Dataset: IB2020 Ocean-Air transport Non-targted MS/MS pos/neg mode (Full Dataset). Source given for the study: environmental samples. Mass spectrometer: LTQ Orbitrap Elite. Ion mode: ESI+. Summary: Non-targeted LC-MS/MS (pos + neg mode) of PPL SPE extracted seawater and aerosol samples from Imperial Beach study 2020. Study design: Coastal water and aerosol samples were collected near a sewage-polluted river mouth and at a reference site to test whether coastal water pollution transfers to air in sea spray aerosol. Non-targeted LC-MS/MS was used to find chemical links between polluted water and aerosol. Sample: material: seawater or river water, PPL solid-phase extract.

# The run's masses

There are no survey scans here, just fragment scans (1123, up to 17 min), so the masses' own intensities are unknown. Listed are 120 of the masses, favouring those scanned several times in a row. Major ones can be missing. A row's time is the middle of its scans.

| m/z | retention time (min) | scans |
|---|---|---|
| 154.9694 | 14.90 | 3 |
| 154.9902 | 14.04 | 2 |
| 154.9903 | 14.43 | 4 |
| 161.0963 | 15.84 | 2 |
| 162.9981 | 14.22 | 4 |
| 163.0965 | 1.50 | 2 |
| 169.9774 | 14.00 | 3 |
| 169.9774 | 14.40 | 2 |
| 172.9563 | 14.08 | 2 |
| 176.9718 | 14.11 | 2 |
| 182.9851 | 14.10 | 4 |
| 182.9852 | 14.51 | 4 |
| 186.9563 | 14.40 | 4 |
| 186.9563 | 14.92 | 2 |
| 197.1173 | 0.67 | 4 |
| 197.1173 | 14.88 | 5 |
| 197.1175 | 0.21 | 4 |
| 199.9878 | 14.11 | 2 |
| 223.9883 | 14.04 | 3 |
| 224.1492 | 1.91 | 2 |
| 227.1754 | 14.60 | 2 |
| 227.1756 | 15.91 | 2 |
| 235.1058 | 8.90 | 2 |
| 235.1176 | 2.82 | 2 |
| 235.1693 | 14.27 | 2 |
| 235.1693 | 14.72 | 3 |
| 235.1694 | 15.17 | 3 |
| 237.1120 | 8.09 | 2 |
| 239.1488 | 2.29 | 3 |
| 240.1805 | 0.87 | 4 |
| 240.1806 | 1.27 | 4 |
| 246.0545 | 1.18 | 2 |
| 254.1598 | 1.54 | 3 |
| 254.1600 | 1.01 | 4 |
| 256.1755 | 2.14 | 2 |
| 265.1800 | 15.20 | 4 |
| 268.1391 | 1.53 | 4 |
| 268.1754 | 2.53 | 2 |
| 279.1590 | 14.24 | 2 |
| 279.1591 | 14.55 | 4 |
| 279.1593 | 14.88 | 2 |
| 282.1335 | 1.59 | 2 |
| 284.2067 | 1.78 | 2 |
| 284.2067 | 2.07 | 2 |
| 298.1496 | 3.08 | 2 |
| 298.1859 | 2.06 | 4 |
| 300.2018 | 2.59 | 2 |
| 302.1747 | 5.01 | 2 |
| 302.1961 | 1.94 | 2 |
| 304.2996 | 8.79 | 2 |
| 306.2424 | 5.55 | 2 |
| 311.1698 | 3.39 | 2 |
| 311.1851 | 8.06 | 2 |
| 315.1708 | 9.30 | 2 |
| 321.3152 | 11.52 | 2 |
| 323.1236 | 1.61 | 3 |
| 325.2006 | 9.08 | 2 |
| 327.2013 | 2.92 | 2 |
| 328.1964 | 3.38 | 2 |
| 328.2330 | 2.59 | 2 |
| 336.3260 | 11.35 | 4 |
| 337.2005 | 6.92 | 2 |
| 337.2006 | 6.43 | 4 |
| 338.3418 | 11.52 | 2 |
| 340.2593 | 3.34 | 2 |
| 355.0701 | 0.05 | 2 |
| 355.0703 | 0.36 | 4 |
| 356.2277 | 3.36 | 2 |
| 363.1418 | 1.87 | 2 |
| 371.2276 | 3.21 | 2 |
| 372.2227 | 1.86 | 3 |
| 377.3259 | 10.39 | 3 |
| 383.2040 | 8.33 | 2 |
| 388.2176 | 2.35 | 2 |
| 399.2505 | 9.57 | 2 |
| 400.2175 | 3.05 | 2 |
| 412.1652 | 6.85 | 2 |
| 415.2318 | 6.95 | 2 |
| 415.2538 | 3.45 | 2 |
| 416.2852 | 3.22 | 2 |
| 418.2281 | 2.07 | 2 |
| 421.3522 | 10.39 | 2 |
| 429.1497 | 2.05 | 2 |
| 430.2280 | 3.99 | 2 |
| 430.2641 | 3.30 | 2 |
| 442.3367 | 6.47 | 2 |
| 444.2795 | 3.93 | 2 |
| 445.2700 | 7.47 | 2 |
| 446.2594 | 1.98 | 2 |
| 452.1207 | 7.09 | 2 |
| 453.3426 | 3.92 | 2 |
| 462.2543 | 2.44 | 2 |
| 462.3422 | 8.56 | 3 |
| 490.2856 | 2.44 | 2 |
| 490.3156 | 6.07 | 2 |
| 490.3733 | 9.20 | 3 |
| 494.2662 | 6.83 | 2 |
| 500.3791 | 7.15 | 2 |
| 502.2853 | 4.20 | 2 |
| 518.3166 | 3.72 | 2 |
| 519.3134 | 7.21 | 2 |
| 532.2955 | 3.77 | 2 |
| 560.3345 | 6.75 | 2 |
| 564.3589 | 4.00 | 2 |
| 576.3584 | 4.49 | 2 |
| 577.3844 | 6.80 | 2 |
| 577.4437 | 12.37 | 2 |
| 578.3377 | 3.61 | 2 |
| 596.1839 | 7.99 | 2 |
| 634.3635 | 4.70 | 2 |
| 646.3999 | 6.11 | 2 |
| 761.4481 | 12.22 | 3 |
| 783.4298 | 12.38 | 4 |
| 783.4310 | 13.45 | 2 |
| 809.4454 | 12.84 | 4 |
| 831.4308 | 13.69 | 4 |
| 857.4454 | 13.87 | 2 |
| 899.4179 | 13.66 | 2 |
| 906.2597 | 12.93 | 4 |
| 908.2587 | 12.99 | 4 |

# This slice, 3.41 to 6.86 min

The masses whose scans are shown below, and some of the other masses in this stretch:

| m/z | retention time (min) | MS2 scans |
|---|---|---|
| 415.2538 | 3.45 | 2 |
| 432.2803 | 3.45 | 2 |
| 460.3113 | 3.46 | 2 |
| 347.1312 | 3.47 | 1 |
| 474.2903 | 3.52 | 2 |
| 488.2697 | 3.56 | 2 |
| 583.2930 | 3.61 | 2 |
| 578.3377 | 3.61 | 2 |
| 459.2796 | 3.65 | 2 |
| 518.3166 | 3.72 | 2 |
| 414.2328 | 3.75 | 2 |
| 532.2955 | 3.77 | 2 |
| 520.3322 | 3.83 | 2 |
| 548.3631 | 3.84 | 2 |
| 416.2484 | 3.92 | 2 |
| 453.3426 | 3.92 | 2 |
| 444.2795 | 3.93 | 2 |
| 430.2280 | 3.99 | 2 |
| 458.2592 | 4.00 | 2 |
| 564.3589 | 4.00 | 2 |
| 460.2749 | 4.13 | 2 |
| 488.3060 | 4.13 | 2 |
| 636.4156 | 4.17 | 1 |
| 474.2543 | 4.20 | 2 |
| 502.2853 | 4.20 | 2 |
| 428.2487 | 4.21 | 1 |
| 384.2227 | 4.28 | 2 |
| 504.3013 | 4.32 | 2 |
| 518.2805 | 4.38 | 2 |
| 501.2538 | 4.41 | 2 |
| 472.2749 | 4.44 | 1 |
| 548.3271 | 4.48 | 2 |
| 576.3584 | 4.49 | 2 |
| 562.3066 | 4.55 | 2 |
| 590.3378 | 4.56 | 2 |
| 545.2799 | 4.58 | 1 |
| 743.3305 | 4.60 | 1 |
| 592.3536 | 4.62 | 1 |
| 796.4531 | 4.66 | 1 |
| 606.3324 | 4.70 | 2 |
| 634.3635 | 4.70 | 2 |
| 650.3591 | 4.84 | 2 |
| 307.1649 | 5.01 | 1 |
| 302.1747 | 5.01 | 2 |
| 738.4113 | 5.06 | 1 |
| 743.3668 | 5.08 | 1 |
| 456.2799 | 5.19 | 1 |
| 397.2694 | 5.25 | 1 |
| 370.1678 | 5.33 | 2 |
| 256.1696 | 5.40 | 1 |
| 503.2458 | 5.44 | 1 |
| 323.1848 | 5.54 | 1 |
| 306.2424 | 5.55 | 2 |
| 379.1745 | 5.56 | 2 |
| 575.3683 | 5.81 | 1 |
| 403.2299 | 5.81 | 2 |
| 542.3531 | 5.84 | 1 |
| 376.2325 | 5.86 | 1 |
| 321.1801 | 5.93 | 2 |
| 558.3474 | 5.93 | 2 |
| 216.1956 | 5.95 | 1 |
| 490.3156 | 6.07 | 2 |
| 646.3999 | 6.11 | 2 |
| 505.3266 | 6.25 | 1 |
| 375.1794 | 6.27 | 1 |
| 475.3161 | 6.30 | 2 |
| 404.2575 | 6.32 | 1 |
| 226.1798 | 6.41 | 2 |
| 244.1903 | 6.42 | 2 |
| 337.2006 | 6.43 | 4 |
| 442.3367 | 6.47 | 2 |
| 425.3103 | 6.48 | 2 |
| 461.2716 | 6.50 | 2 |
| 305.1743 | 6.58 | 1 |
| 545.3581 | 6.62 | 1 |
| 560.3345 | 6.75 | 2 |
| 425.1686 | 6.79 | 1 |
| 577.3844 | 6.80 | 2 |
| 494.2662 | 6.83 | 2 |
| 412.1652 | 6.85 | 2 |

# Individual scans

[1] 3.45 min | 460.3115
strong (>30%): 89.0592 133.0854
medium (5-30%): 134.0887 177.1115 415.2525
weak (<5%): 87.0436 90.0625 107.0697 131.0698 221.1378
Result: Tentatively PEG-10EO, CCOCCOCCOCCOCCOCCOCCOCCOCCOCCO (C20H42O10, [M+NH4]+). Likely class: Organooxygen compounds.
Fragment ions:
87.0436 C4H7O2+
89.0592 C4H9O2+
107.0697 C4H11O3+
133.0854 C6H13O3+
177.1115 C8H17O4+
415.2525 C18H39O10+
Ranked candidates for C20H42O10 [M+NH4]+:
PEG-10EO, CCOCCOCCOCCOCCOCCOCCOCCOCCOCCO 55%
other 45%

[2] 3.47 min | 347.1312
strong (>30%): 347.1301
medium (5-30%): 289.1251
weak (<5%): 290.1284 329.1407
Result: Ion formula probably C13H24NaO9+.
Fragment ions:
289.1251 C11H22NaO7+
347.1301 precursor

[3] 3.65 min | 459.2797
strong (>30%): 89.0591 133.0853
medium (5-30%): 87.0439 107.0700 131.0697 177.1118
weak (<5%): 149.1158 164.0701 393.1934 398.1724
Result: [M+H]+ of C20H42O11, probably decaethylene glycol, OCCOCCOCCOCCOCCOCCOCCOCCOCCOCCO.
Fragment ions:
87.0439 C4H7O2+
89.0591 C4H9O2+
107.0700 C4H11O3+
131.0697 C6H11O3+
133.0853 C6H13O3+
177.1118 C8H17O4+
Ranked candidates for C20H42O11 [M+H]+:
decaethylene glycol, OCCOCCOCCOCCOCCOCCOCCOCCOCCOCCO 71%
other 29%

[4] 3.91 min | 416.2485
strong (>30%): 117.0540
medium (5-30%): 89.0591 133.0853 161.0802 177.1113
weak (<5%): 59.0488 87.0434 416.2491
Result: Tentatively COC(=O)COCCOCCOCCOCCOCCOCCOCCO or a related isomer (C17H34O10, [M+NH4]+).
Fragment ions:
89.0591 C4H9O2+
117.0540 C5H9O3+
133.0853 C6H13O3+
161.0802 C7H13O4+
177.1113 C8H17O4+
416.2491 precursor
Ranked candidates for C17H34O10 [M+NH4]+:
COC(=O)COCCOCCOCCOCCOCCOCCOCCO 38%
other 62%

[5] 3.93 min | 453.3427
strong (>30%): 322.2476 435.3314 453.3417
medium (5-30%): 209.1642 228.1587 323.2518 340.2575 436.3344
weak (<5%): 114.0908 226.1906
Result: Tentatively O=C1CCCCCNC(=O)CCCCCNC(=O)CCCCCNC(=O)CCCCCN1 (C24H44N4O4, [M+H]+). Likely class: Lactams.
Fragment ions:
209.1642 C12H21N2O+
228.1587 C12H22NO3+
322.2476 C18H32N3O2+
340.2575 C18H34N3O3+
435.3314 C24H43N4O3+
453.3417 precursor
Ranked candidates for C24H44N4O4 [M+H]+:
O=C1CCCCCNC(=O)CCCCCNC(=O)CCCCCNC(=O)CCCCCN1 65%
other 35%

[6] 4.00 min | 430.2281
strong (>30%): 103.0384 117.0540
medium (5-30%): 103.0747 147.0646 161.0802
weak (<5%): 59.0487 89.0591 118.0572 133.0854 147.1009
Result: [M+NH4]+ of C17H32O11, probably COC(=O)COCCOCCOCCOCCOCCOCCOCC(=O)O. Likely class: Carboxylic acids and derivatives.
Fragment ions:
103.0384 C4H7O3+
103.0747 C5H11O2+
117.0540 C5H9O3+
147.0646 C6H11O4+
161.0802 C7H13O4+
Ranked candidates for C17H32O11 [M+NH4]+:
COC(=O)COCCOCCOCCOCCOCCOCCOCC(=O)O 74%
other 26%

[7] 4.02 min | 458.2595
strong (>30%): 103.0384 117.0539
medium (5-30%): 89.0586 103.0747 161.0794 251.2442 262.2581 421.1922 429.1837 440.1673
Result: Tentatively COC(=O)CCOCCOCCOCCOCCOCCOCCOCC(=O)OC or a related isomer (C19H36O11, [M+NH4]+). Likely class: Carboxylic acids and derivatives.
Fragment ions:
89.0586 C4H9O2+
103.0384 C4H7O3+
103.0747 C5H11O2+
117.0539 C5H9O3+
161.0794 C7H13O4+
Ranked candidates:
COC(=O)CCOCCOCCOCCOCCOCCOCCOCC(=O)OC as [M+NH4]+ 34%
NOCCOCCOCCOCCOCCOCCOCCOCCOCCC(=O)O as [M+H]+ 16%
COC(=O)CCOCCOCCOCCOCCOCCOCCOCCC(=O)O as [M+NH4]+ 3%
other 47%

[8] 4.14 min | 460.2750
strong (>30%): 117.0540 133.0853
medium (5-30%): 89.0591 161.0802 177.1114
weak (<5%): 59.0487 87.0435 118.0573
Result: [M+NH4]+ of C19H38O11, probably COC(=O)COCCOCCOCCOCCOCCOCCOCCOCCO.
Fragment ions:
89.0591 C4H9O2+
117.0540 C5H9O3+
133.0853 C6H13O3+
161.0802 C7H13O4+
177.1114 C8H17O4+
Ranked candidates for C19H38O11 [M+NH4]+:
COC(=O)COCCOCCOCCOCCOCCOCCOCCOCCO 74%
O=C(O)CCOCCOCCOCCOCCOCCOCCOCCOCCO 5%
other 21%

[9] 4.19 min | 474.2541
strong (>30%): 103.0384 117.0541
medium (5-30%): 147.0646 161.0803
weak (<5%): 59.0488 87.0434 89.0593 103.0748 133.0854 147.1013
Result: [M+NH4]+ of C19H36O12, probably COC(=O)COCCOCCOCCOCCOCCOCCOCCOCC(=O)O. Likely class: Carboxylic acids and derivatives.
Fragment ions:
103.0384 C4H7O3+
103.0748 C5H11O2+
117.0541 C5H9O3+
133.0854 C6H13O3+
147.0646 C6H11O4+
161.0803 C7H13O4+
Ranked candidates for C19H36O12 [M+NH4]+:
COC(=O)COCCOCCOCCOCCOCCOCCOCCOCC(=O)O 72%
other 28%

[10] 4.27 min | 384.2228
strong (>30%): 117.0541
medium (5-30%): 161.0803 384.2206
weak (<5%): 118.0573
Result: Tentatively CCOC(=O)CCOCCOCCOCCOCCOCC(=O)OC (C16H30O9, [M+NH4]+).
Fragment ions:
117.0541 C5H9O3+
161.0803 C7H13O4+
384.2206 precursor
Ranked candidates for C16H30O9 [M+NH4]+:
CCOC(=O)CCOCCOCCOCCOCCOCC(=O)OC 66%
other 34%

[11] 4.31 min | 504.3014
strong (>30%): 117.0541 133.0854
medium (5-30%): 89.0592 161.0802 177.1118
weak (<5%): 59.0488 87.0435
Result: [M+NH4]+ of C21H42O12, probably COC(=O)COCCOCCOCCOCCOCCOCCOCCOCCOCCO.
Fragment ions:
59.0488 C3H7O+
89.0592 C4H9O2+
117.0541 C5H9O3+
133.0854 C6H13O3+
161.0802 C7H13O4+
177.1118 C8H17O4+
Ranked candidates for C21H42O12 [M+NH4]+:
COC(=O)COCCOCCOCCOCCOCCOCCOCCOCCOCCO 79%
other 21%

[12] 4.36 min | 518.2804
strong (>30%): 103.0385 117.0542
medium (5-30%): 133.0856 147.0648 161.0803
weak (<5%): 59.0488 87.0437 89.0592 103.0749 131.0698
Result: Tentatively COC(=O)COCCOCCOCCOCCOCCOCCOCCOCCOCC(=O)O (C21H40O13, [M+NH4]+).
Fragment ions:
89.0592 C4H9O2+
103.0385 C4H7O3+
103.0749 C5H11O2+
117.0542 C5H9O3+
133.0856 C6H13O3+
147.0648 C6H11O4+
161.0803 C7H13O4+
Ranked candidates for C21H40O13 [M+NH4]+:
COC(=O)COCCOCCOCCOCCOCCOCCOCCOCCOCC(=O)O 67%
other 33%

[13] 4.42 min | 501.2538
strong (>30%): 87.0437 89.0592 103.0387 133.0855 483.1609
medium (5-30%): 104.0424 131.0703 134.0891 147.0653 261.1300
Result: Appears at about the same time as scan 12, and the two masses fit one molecule, C21H40O13, as [M+NH4]+ there and [M+H]+ here. That would make the ion C21H41O13+.
Fragment ions:
87.0437 C4H7O2+
89.0592 C4H9O2+
103.0387 C4H7O3+
131.0703 C6H11O3+
133.0855 C6H13O3+
147.0653 C6H11O4+

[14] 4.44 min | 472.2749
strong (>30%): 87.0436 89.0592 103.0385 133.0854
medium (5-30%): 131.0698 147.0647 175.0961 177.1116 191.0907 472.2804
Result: Likely formula C20H38O11 ([M+NH4]+, ion C20H42NO11+).
Fragment ions:
87.0436 C4H7O2+
89.0592 C4H9O2+
103.0385 C4H7O3+
131.0698 C6H11O3+
133.0854 C6H13O3+
147.0647 C6H11O4+
175.0961 C8H15O4+
177.1116 C8H17O4+
191.0907 C8H15O5+
Ranked candidates for C20H38O11 [M+NH4]+:
O=C1COCCOCCOCCOCCOCCOCCOCCOCCOCCO1 (in silico) 15%
C=COCCOCCOCCOCCOCCOCCOCCOCCOCC(=O)O 3%
other 82%

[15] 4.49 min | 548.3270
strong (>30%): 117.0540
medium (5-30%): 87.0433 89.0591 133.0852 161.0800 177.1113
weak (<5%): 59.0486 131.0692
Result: [M+NH4]+ of C23H46O13, probably COC(=O)COCCOCCOCCOCCOCCOCCOCCOCCOCCOCCO. Likely class: Carboxylic acids and derivatives.
Fragment ions:
87.0433 C4H7O2+
89.0591 C4H9O2+
117.0540 C5H9O3+
133.0852 C6H13O3+
161.0800 C7H13O4+
177.1113 C8H17O4+
Ranked candidates for C23H46O13 [M+NH4]+:
COC(=O)COCCOCCOCCOCCOCCOCCOCCOCCOCCOCCO 73%
O=C(O)CCOCCOCCOCCOCCOCCOCCOCCOCCOCCOCCO 4%
other 23%

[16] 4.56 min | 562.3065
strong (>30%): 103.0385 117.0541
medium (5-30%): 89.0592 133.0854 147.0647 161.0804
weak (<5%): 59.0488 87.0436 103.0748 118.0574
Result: Tentatively COC(=O)COCCOCCOCCOCCOCCOCCOCCOCCOCCOCC(=O)O (C23H44O14, [M+NH4]+). Likely class: Carboxylic acids and derivatives.
Fragment ions:
59.0488 C3H7O+
87.0436 C4H7O2+
89.0592 C4H9O2+
103.0385 C4H7O3+
103.0748 C5H11O2+
117.0541 C5H9O3+
133.0854 C6H13O3+
147.0647 C6H11O4+
161.0804 C7H13O4+
Ranked candidates for C23H44O14 [M+NH4]+:
COC(=O)COCCOCCOCCOCCOCCOCCOCCOCCOCCOCC(=O)O 63%
other 37%

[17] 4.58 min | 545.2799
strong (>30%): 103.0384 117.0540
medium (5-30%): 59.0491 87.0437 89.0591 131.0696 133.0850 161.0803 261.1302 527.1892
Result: Appears at about the same time as scan 16, and together they fit one molecule, C23H44O14, as [M+NH4]+ there and [M+H]+ here. Tentatively COC(=O)COCCOCCOCCOCCOCCOCCOCCOCCOCCOCC(=O)O (C23H44O14, [M+H]+).
Fragment ions:
59.0491 C3H7O+
87.0437 C4H7O2+
89.0591 C4H9O2+
103.0384 C4H7O3+
117.0540 C5H9O3+
131.0696 C6H11O3+
133.0850 C6H13O3+
161.0803 C7H13O4+
Ranked candidates for C23H44O14 [M+H]+:
COC(=O)COCCOCCOCCOCCOCCOCCOCCOCCOCCOCC(=O)O 61%
other 39%

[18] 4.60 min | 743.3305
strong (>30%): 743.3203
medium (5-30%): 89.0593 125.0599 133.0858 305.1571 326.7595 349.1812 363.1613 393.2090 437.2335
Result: Low-mass fragments fit 133.0858 C6H13O3+, 89.0593 C4H9O2+.

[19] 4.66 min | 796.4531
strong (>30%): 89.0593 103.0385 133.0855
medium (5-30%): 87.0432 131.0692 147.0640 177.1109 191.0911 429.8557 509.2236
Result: Low-mass fragments fit 133.0855 C6H13O3+, 103.0385 C4H7O3+, 89.0593 C4H9O2+, 87.0432 C4H7O2+.

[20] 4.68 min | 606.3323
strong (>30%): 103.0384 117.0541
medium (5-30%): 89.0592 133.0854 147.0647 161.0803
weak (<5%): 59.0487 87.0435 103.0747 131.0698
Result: [M+NH4]+ of C25H48O15, probably COC(=O)COCCOCCOCCOCCOCCOCCOCCOCCOCCOCCOCC(=O)O.
Fragment ions:
59.0487 C3H7O+
87.0435 C4H7O2+
89.0592 C4H9O2+
103.0384 C4H7O3+
117.0541 C5H9O3+
133.0854 C6H13O3+
147.0647 C6H11O4+
161.0803 C7H13O4+
Ranked candidates for C25H48O15 [M+NH4]+:
COC(=O)COCCOCCOCCOCCOCCOCCOCCOCCOCCOCCOCC(=O)O 71%
other 29%

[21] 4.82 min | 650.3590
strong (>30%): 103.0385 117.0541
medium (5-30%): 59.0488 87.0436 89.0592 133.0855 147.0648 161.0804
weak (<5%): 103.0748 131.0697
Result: [M+NH4]+ of C27H52O16, probably COC(=O)COCCOCCOCCOCCOCCOCCOCCOCCOCCOCCOCCOCC(=O)O. Likely class: Carboxylic acids and derivatives.
Fragment ions:
59.0488 C3H7O+
87.0436 C4H7O2+
89.0592 C4H9O2+
103.0385 C4H7O3+
117.0541 C5H9O3+
133.0855 C6H13O3+
147.0648 C6H11O4+
161.0804 C7H13O4+
Ranked candidates for C27H52O16 [M+NH4]+:
COC(=O)COCCOCCOCCOCCOCCOCCOCCOCCOCCOCCOCCOCC(=O)O 71%
other 29%

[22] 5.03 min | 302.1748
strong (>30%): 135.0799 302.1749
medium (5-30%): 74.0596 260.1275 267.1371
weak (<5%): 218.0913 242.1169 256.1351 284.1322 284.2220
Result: [M+H]+ of C18H23NO3, probably 4-[2-[4-(3-amino-2-hydroxypropoxy)phenyl]propan-2-yl]phenol, CC(C)(c1ccc(O)cc1)c1ccc(OCC(O)CN)cc1. Likely class: Benzene and substituted derivatives.
Fragment ions:
74.0596 C3H8NO+
135.0799 C9H11O+
242.1169 C15H16NO2+
260.1275 C15H18NO3+
267.1371 C18H19O2+
302.1749 precursor
Ranked candidates for C18H23NO3 [M+H]+:
4-[2-[4-(3-amino-2-hydroxypropoxy)phenyl]propan-2-yl]phenol, CC(C)(c1ccc(O)cc1)c1ccc(OCC(O)CN)cc1 73%
other 27%

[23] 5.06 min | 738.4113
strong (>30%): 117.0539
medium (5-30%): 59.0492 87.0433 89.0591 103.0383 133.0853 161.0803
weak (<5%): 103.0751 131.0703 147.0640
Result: Tentatively COC(=O)COCCOCCOCCOCCOCCOCCOCCOCCOCCOCCOCCOCCOCCOCC(=O)O (C31H60O18, [M+NH4]+).
Fragment ions:
59.0492 C3H7O+
87.0433 C4H7O2+
89.0591 C4H9O2+
103.0383 C4H7O3+
117.0539 C5H9O3+
133.0853 C6H13O3+
147.0640 C6H11O4+
161.0803 C7H13O4+
Ranked candidates for C31H60O18 [M+NH4]+:
COC(=O)COCCOCCOCCOCCOCCOCCOCCOCCOCCOCCOCCOCCOCCOCC(=O)O 54%
other 46%

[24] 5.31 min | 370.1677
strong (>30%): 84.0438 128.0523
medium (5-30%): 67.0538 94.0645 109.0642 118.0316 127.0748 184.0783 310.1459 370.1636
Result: Likely formula C18H27NO5S ([M+H]+, ion C18H28NO5S+).
Fragment ions:
67.0538 C5H7+
84.0438 C4H6NO+
94.0645 C6H8N+
109.0642 C7H9O+
118.0316 C4H8NOS+
127.0748 C7H11O2+
128.0523 C6H10NS+
184.0783 C9H14NOS+
310.1459 C16H24NO3S+
370.1636 precursor

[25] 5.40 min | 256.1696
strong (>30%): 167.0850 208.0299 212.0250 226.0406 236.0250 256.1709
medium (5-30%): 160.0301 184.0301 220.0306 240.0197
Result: Ion formula probably C17H22NO+.

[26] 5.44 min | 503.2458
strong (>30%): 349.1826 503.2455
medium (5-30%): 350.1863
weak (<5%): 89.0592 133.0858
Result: Tentative formulas, best first: C28H39O6S+, score 0.79.

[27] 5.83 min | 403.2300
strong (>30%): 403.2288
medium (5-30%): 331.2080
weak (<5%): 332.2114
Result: Likely formula C18H36O8 ([M+Na]+, ion C18H36NaO8+).
Fragment ions:
331.2080 C15H32NaO6+
403.2288 precursor

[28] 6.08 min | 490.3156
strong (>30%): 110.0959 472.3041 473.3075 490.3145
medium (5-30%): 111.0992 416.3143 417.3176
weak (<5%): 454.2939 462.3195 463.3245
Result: Ion formula probably C28H44NO6+.
Fragment ions:
110.0959 C7H12N+
416.3143 C26H42NO3+
454.2939 C28H40NO4+
472.3041 C28H42NO5+
490.3145 precursor
Ranked candidates for C28H43NO6 [M+H]+:
Borrelidin, CC1CC(C)CC(C)C(O)C(C#N)=CC=CCC(C2CCCC2C(=O)O)OC(=O)CC(O)C(C)C1 18%
other 82%

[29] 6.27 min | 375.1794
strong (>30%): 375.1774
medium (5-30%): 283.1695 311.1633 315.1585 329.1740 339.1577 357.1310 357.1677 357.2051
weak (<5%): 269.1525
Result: Composition C21H27O6+; not identified further.
Fragment ions:
269.1525 C18H21O2+
311.1633 C20H23O3+
315.1585 C19H23O4+
329.1740 C20H25O4+
339.1577 C21H23O4+
357.1677 C21H25O5+
375.1774 precursor

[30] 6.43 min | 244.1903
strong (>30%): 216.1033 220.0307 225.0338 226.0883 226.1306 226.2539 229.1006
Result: Composition C13H26NO3+; not identified further. A better scan would help confirm this.

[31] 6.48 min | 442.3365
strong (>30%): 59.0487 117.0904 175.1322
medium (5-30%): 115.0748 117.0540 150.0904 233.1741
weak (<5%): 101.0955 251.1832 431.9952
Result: [M+NH4]+ of C21H44O8, probably PPG (7), CC(O)COC(C)COC(C)COC(C)COC(C)COC(C)COC(C)CO.
Fragment ions:
59.0487 C3H7O+
101.0955 C6H13O+
115.0748 C6H11O2+
117.0540 C5H9O3+
117.0904 C6H13O2+
150.0904 C9H12NO+
175.1322 C9H19O3+
233.1741 C12H25O4+
Ranked candidates for C21H44O8 [M+NH4]+:
PPG (7), CC(O)COC(C)COC(C)COC(C)COC(C)COC(C)COC(C)CO 85%
CC(O)COCC(C)OCC(C)OCC(C)OCC(C)OCC(C)OCC(C)O 3%
other 12%

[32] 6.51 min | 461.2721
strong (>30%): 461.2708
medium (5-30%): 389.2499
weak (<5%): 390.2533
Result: Tentatively CCCCCCOCCOCCOCCOCCOCCOCCOCCC(=O)O or a related isomer (C21H42O9, [M+Na]+). Likely class: Carboxylic acids and derivatives.
Fragment ions:
389.2499 C18H38NaO7+
461.2708 precursor
Ranked candidates for C21H42O9 [M+Na]+:
CCCCCCOCCOCCOCCOCCOCCOCCOCCC(=O)O 38%
CC(O)COC(C)COC(C)COC(C)COC(C)COC(C)COCCC(=O)O 17%
CC(O)COC(C)COC(C)COC(C)COC(C)COC(C)COC(C)C(=O)O (in silico) 3%
other 42%

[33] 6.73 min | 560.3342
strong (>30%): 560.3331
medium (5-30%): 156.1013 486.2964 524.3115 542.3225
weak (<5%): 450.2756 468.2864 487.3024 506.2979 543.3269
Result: Tentative formulas, best first: C28H51NO8P+, score 0.77; C33H47NNaO5+, score 0.10. The first would be C28H50NO8P as [M+H]+. Under C28H51NO8P+: assigned product ions: 542.3225 C28H49NO7P+, 524.3115 C28H47NO6P+, 486.2964 C25H45NO6P+, 468.2864 C25H43NO5P+, 450.2756 C25H41NO4P+, 156.1013 C8H14NO2+. Mass differences fit H2O to 542.3225, 2 H2O to 524.3115.

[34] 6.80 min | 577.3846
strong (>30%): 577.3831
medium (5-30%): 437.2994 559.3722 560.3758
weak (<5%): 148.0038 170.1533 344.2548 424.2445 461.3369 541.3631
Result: Ion formula probably C32H53N2O7+.
Fragment ions:
170.1533 C10H20NO+
437.2994 C24H41N2O5+
461.3369 C27H45N2O4+
541.3631 C32H49N2O5+
559.3722 C32H51N2O6+
577.3831 precursor

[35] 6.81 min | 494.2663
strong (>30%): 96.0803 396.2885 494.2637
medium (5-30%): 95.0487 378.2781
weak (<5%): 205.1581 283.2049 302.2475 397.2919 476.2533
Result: Tentative formulas, best first: C27H41ClNO5+, score 0.09. Mass differences fit H3PO4 to 396.2885. Low-mass fragments fit 96.0803 C6H10N+, 95.0487 C6H7O+.

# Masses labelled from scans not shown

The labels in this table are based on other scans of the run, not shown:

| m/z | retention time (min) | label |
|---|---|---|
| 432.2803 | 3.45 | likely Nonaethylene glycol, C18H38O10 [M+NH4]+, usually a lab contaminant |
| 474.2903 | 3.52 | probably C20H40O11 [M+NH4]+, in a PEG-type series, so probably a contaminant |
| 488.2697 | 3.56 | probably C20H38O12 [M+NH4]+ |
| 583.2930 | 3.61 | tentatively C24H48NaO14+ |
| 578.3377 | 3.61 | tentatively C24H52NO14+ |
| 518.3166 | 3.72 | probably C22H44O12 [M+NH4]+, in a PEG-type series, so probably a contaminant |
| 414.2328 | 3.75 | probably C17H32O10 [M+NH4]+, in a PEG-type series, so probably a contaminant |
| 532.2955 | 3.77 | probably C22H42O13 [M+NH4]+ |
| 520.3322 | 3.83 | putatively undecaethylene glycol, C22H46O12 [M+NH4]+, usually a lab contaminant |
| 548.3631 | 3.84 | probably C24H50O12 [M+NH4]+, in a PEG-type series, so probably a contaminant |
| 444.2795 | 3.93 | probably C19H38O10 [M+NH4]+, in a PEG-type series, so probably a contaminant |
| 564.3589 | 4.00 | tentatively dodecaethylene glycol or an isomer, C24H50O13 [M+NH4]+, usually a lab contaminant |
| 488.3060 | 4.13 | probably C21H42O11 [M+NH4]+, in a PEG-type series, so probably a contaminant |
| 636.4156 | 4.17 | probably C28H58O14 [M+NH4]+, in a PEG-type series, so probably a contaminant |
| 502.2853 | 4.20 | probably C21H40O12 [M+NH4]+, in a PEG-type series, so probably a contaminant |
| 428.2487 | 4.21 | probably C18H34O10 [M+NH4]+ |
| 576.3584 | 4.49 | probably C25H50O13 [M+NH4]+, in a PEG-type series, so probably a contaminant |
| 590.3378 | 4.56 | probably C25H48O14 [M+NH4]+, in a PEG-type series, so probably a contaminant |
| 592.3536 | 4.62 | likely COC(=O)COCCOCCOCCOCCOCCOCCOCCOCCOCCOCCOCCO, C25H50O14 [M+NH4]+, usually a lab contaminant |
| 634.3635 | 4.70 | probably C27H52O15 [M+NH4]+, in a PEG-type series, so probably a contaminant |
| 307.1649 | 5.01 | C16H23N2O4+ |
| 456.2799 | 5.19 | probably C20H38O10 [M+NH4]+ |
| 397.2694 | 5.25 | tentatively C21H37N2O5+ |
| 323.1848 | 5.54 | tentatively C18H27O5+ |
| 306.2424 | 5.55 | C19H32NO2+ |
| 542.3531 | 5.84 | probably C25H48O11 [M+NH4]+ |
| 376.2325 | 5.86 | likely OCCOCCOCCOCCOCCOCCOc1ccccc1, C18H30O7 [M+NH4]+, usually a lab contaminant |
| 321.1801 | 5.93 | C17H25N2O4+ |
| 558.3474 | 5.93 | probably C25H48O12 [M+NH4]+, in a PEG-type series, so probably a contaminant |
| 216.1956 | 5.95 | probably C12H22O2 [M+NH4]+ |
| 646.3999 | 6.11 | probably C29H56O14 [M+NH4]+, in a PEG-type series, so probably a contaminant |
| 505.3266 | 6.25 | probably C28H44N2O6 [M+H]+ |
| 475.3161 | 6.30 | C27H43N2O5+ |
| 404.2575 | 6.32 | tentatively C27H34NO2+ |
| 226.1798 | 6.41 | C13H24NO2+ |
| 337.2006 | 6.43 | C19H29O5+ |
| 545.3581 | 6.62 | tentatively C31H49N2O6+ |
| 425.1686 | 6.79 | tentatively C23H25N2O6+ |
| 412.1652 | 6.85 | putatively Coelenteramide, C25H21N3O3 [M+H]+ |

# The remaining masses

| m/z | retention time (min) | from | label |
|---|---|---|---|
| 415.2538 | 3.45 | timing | probably [M+H]+ of the molecule that gives 432.2803 (likely Nonaethylene glycol), usually a lab contaminant |
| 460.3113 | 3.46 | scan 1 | tentatively PEG-10EO, C20H42O10 [M+NH4]+, usually a lab contaminant |
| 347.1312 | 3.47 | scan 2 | tentatively C13H24NaO9+ |
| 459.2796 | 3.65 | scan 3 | likely decaethylene glycol, C20H42O11 [M+H]+, usually a lab contaminant |
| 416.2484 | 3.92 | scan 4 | tentatively COC(=O)COCCOCCOCCOCCOCCOCCOCCO or an isomer, C17H34O10 [M+NH4]+, usually a lab contaminant |
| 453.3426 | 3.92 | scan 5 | tentatively O=C1CCCCCNC(=O)CCCCCNC(=O)CCCCCNC(=O)CCCCCN1, C24H44N4O4 [M+H]+, usually a lab contaminant |
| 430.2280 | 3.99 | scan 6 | likely COC(=O)COCCOCCOCCOCCOCCOCCOCC(=O)O, C17H32O11 [M+NH4]+, usually a lab contaminant |
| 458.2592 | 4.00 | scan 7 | tentatively COC(=O)CCOCCOCCOCCOCCOCCOCCOCC(=O)OC or an isomer, C19H36O11 [M+NH4]+, usually a lab contaminant |
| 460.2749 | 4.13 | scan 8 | likely COC(=O)COCCOCCOCCOCCOCCOCCOCCOCCO, C19H38O11 [M+NH4]+, usually a lab contaminant |
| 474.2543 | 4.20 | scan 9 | likely COC(=O)COCCOCCOCCOCCOCCOCCOCCOCC(=O)O, C19H36O12 [M+NH4]+, usually a lab contaminant |
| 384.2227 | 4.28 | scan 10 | tentatively CCOC(=O)CCOCCOCCOCCOCCOCC(=O)OC, C16H30O9 [M+NH4]+, usually a lab contaminant |
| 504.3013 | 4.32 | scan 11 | likely COC(=O)COCCOCCOCCOCCOCCOCCOCCOCCOCCO, C21H42O12 [M+NH4]+, usually a lab contaminant |
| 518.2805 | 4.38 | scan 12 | tentatively COC(=O)COCCOCCOCCOCCOCCOCCOCCOCCOCC(=O)O, C21H40O13 [M+NH4]+, usually a lab contaminant |
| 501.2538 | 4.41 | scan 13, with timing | probably [M+H]+ of the molecule that gives 518.2805 (tentatively COC(=O)COCCOCCOCCOCCOCCOCCOCCOCCOCC(=O)O), usually a lab contaminant |
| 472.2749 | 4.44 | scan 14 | probably C20H38O11 [M+NH4]+ |
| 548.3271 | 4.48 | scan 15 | likely COC(=O)COCCOCCOCCOCCOCCOCCOCCOCCOCCOCCO, C23H46O13 [M+NH4]+, usually a lab contaminant |
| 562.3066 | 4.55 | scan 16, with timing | probably [M+NH4]+ of the molecule that gives 545.2799 (tentatively COC(=O)COCCOCCOCCOCCOCCOCCOCCOCCOCCOCC(=O)O), usually a lab contaminant |
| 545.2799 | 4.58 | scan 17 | tentatively COC(=O)COCCOCCOCCOCCOCCOCCOCCOCCOCCOCC(=O)O, C23H44O14 [M+H]+, usually a lab contaminant |
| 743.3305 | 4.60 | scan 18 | unlabelled |
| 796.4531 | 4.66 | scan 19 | unlabelled |
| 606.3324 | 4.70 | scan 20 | likely COC(=O)COCCOCCOCCOCCOCCOCCOCCOCCOCCOCCOCC(=O)O, C25H48O15 [M+NH4]+, usually a lab contaminant |
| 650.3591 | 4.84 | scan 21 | likely COC(=O)COCCOCCOCCOCCOCCOCCOCCOCCOCCOCCOCCOCC(=O)O, C27H52O16 [M+NH4]+, usually a lab contaminant |
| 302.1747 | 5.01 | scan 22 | likely 4-[2-[4-(3-amino-2-hydroxypropoxy)phenyl]propan-2-yl]phenol, C18H23NO3 [M+H]+, usually a lab contaminant |
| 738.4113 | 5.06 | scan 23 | tentatively COC(=O)COCCOCCOCCOCCOCCOCCOCCOCCOCCOCCOCCOCCOCCOCC(=O)O, C31H60O18 [M+NH4]+, usually a lab contaminant |
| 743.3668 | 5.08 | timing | probably [M+Na]+ of the molecule that gives 738.4113 (C31H60O18), usually a lab contaminant |
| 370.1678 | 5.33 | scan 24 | probably C18H27NO5S [M+H]+ |
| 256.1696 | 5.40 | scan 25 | tentatively C17H22NO+ |
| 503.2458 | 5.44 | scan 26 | unlabelled |
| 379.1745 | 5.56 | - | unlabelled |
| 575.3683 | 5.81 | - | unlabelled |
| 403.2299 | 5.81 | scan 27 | probably C18H36O8 [M+Na]+ |
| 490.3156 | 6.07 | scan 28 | tentatively C28H44NO6+ |
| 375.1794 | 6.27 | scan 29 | C21H27O6+ |
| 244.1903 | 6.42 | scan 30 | probably C13H26NO3+ |
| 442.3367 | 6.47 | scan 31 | likely PPG (7), C21H44O8 [M+NH4]+, usually a lab contaminant |
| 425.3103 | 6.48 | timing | probably [M+H]+ of the molecule that gives 442.3367 (likely PPG (7)), usually a lab contaminant |
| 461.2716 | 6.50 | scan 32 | tentatively CCCCCCOCCOCCOCCOCCOCCOCCOCCC(=O)O or an isomer, C21H42O9 [M+Na]+, usually a lab contaminant |
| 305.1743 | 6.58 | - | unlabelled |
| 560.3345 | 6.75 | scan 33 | unlabelled |
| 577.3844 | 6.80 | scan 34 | tentatively C32H53N2O7+ |
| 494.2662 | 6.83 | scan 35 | unlabelled |

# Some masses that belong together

- At 3.45 min, 2 masses probably come from one molecule, likely Nonaethylene glycol (C18H38O10), usually a lab contaminant: 432.2803 [M+NH4]+ and 415.2538 [M+H]+.
- At 4.38 min, 2 masses probably come from one molecule, tentatively COC(=O)COCCOCCOCCOCCOCCOCCOCCOCCOCC(=O)O (C21H40O13), usually a lab contaminant: 518.2805 [M+NH4]+ and 501.2538 [M+H]+.
- At 4.58 min, 2 masses probably come from one molecule, tentatively COC(=O)COCCOCCOCCOCCOCCOCCOCCOCCOCCOCC(=O)O (C23H44O14), usually a lab contaminant: 545.2799 [M+H]+ and 562.3066 [M+NH4]+.
- At 5.06 min, 2 masses probably come from one molecule, tentatively COC(=O)COCCOCCOCCOCCOCCOCCOCCOCCOCCOCCOCCOCCOCCOCC(=O)O (C31H60O18), usually a lab contaminant: 738.4113 [M+NH4]+ and 743.3668 [M+Na]+.
- At 6.47 min, 2 masses probably come from one molecule, likely PPG (7) (C21H44O8), usually a lab contaminant: 442.3367 [M+NH4]+ and 425.3103 [M+H]+.